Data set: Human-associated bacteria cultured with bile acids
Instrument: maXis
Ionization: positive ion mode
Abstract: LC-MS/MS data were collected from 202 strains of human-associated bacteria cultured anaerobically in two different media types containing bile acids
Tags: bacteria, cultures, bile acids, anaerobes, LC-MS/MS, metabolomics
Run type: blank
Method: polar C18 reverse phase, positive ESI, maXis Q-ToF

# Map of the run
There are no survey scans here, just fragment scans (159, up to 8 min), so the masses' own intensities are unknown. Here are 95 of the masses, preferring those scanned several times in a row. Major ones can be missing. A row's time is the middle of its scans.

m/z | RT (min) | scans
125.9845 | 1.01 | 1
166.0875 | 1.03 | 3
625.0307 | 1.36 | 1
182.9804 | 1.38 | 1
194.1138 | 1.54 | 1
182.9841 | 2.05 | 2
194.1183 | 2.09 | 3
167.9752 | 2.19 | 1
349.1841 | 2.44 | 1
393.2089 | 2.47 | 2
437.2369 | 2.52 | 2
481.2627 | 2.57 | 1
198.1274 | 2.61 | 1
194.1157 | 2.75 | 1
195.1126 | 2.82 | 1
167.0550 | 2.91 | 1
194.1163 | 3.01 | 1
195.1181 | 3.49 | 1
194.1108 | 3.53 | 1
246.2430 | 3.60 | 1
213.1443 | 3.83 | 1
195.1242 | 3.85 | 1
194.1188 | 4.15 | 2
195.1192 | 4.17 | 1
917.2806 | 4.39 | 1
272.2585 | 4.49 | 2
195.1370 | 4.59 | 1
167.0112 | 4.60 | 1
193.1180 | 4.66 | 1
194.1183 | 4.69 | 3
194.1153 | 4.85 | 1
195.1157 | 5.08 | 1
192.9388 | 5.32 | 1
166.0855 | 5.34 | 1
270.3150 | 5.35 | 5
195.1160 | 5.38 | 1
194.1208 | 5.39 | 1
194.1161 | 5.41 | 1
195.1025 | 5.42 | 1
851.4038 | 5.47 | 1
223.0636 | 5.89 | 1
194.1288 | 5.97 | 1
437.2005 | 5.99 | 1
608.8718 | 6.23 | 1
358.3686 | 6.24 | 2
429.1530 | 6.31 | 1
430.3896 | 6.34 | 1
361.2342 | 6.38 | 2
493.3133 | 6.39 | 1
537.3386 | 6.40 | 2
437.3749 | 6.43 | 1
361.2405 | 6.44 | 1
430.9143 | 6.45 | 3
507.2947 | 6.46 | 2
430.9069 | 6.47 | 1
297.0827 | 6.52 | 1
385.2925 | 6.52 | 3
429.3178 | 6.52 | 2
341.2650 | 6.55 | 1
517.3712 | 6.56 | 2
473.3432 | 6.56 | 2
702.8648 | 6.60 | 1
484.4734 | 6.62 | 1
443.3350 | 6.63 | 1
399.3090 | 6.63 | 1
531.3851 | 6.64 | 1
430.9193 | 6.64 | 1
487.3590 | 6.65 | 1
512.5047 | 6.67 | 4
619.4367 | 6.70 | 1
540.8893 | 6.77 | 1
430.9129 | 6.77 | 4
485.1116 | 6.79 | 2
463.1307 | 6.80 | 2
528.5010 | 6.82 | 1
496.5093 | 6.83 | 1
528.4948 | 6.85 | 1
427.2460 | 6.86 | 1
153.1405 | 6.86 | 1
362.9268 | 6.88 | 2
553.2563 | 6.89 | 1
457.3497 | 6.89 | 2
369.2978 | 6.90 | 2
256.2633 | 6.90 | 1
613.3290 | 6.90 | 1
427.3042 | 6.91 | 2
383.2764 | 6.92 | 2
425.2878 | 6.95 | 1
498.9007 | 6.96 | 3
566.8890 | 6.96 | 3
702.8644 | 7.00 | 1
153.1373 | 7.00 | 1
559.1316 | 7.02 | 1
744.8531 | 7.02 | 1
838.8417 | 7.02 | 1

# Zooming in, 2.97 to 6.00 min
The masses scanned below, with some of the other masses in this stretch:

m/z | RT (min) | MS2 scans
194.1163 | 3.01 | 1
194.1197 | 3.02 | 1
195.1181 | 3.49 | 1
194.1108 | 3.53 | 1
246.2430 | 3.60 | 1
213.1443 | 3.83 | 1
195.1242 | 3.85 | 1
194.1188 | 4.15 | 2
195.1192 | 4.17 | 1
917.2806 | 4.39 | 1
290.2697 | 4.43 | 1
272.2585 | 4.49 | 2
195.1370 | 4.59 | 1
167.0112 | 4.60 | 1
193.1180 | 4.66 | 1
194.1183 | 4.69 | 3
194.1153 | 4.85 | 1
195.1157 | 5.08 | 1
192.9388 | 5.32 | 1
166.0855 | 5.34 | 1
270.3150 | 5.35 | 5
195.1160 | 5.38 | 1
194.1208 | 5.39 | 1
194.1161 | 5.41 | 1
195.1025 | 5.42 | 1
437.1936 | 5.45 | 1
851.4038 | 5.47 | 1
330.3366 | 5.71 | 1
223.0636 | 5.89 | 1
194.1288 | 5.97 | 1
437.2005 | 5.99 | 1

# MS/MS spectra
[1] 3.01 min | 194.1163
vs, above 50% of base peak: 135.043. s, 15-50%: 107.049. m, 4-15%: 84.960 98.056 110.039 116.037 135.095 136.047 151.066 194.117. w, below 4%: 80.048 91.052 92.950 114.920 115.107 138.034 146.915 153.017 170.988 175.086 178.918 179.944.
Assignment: Composition C11H16NO2+; not identified further. A better scan would help confirm this.
Peak formulas, by exact mass:
- m/z 194.117 precursor
- m/z 135.043 C8H7O2+ (loss of C3H9N)
- m/z 107.049 C7H7O+ (loss of C4H9NO)

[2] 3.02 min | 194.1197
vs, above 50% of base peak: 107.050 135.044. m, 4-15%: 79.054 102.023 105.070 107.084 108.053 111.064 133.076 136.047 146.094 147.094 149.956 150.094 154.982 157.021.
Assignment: Small ions: 107.050 C7H7O+.

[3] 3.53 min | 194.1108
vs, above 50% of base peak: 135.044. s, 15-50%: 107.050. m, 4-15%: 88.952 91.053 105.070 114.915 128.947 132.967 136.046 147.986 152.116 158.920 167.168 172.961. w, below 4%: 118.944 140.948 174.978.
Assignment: No annotation.

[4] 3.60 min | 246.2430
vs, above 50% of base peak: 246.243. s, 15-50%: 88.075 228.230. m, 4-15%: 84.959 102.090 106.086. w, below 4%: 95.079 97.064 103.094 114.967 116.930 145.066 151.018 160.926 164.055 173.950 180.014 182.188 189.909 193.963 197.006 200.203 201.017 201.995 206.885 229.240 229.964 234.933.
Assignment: Composition C14H32NO2+; not identified further.

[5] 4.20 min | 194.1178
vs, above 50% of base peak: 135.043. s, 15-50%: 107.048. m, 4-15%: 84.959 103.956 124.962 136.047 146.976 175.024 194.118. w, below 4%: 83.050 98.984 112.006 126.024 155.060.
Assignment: Ion formula probably C11H16NO2+. A better scan would help confirm this.
Peak formulas, by exact mass:
- m/z 194.118 precursor
- m/z 135.043 C8H7O2+ (loss of C3H9N)

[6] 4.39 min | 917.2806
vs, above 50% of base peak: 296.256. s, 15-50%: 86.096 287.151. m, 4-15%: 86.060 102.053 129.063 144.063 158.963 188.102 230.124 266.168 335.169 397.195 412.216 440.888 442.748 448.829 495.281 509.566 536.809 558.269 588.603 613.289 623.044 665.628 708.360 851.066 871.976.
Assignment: Small ions: 86.096 C5H12N+, 86.060 C4H8NO+.

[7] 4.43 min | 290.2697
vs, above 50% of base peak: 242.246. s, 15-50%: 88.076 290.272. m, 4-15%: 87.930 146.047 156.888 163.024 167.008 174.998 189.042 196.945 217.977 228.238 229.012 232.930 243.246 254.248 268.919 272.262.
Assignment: Composition C16H36NO3+; not identified further. A better scan would help confirm this.

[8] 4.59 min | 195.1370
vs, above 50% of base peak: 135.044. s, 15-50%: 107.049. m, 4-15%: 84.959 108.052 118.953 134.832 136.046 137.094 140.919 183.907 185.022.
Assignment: Ion formula probably C12H19O2+. A better scan would help confirm this. Much of the strong signal is not assigned to this ion.

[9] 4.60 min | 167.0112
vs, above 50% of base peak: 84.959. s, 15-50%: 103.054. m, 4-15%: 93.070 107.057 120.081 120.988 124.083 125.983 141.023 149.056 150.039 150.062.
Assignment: Reads as inorganic or metal-containing ion.

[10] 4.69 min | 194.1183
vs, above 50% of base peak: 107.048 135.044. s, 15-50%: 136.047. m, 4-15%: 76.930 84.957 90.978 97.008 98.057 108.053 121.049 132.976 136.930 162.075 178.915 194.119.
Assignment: Composition C11H16NO2+; not identified further. A better scan would help confirm this.
Structure candidates, most likely first:
- (4-carboxyphenyl)methyl-trimethylazanium, C[N+](C)(C)Cc1ccc(C(=O)O)cc1 as [M]+: 13%
- 2-phenyl-2-(trimethylazaniumyl)acetate, C[N+](C)(C)C(C(=O)[O-])c1ccccc1 as [M+H]+: 3%
- C[N+](C)(C)CC(=O)c1ccc(O)cc1 as [M]+ (in silico): 3%
- other: 81%
Peak formulas, by exact mass:
- m/z 194.119 precursor
- m/z 135.044 C8H7O2+ (loss of C3H9N)
- m/z 107.048 C7H7O+ (loss of C4H9NO)

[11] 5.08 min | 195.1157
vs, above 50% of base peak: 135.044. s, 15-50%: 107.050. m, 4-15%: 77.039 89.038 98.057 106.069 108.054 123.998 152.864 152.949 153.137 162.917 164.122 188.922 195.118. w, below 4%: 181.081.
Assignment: Small ions: 89.038 C7H5+, 77.039 C6H5+.

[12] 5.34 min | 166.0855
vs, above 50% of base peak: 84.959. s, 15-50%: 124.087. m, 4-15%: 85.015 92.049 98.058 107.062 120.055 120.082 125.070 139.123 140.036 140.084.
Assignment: Ion formula probably C9H12NO2+. A better scan would help confirm this. Much of the strong signal is not assigned to this ion.

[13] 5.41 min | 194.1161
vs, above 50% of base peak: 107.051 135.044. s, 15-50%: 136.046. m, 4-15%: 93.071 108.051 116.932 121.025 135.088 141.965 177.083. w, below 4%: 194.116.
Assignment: Losses from the precursor: C3H9N to 135.044.

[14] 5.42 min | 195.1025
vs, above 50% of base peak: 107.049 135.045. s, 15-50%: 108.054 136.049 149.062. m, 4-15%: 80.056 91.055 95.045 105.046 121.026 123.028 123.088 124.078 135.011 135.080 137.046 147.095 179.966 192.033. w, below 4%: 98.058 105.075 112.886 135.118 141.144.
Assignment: Ion formula probably C11H15O3+. A better scan would help confirm this.

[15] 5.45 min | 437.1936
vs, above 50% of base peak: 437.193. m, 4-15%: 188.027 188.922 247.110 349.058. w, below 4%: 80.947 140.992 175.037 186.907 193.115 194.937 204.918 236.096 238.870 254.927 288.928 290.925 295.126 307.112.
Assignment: Ion formula probably C24H30NaO6+. A better scan would help confirm this.

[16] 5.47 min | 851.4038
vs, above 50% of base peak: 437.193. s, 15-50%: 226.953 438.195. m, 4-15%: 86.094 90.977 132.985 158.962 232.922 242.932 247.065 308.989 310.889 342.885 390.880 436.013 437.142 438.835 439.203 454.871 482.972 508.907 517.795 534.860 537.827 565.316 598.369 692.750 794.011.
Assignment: Ion formula probably C48H60NaO12+. A better scan would help confirm this.
Peak formulas, by exact mass:
- m/z 439.203 C31H28NaO+
- m/z 247.065 C6H15O10+

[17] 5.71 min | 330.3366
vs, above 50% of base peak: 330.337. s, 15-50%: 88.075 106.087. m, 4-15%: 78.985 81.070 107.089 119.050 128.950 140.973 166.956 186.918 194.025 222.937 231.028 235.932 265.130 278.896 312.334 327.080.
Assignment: Composition C20H44NO2+; not identified further.

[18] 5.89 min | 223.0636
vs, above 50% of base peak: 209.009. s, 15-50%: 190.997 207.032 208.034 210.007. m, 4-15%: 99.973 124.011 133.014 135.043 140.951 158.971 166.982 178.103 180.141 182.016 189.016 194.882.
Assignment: Reads as siloxane background ion. A better scan would help confirm this.

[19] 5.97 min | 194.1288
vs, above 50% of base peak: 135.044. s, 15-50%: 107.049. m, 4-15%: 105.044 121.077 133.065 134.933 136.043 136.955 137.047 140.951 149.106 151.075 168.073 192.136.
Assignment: Ion formula probably C10H16N3O+. The call may need more than this one scan. Much of the strong signal is not assigned to this ion.

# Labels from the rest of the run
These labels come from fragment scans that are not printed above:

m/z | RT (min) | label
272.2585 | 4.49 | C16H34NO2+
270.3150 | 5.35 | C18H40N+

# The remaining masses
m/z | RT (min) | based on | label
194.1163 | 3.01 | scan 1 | probably C11H16NO2+
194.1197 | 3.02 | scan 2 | not assigned
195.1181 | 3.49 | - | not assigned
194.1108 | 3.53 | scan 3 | not assigned
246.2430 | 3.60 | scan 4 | probably C14H32NO2+
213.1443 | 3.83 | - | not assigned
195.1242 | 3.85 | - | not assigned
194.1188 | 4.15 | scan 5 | tentatively C11H16NO2+
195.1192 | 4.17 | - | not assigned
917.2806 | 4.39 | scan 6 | not assigned
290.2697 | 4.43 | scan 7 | probably C16H36NO3+
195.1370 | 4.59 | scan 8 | tentatively C12H19O2+ (the spectrum may be mixed)
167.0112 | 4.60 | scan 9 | probably an inorganic or metal-containing ion
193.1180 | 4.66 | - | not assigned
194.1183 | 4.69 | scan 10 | probably C11H16NO2+
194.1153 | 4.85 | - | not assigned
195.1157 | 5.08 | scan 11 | not assigned
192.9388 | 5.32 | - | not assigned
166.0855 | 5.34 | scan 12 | tentatively C9H12NO2+ (the spectrum may be mixed)
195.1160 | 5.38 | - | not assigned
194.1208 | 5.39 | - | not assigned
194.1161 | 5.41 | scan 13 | not assigned
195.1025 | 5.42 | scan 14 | tentatively C11H15O3+
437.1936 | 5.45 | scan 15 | tentatively C24H30NaO6+
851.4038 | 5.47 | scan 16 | tentatively C48H60NaO12+
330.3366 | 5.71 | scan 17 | probably C20H44NO2+
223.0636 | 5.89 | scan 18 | probably a siloxane background ion
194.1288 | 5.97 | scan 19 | tentatively C10H16N3O+ (the spectrum may be mixed)
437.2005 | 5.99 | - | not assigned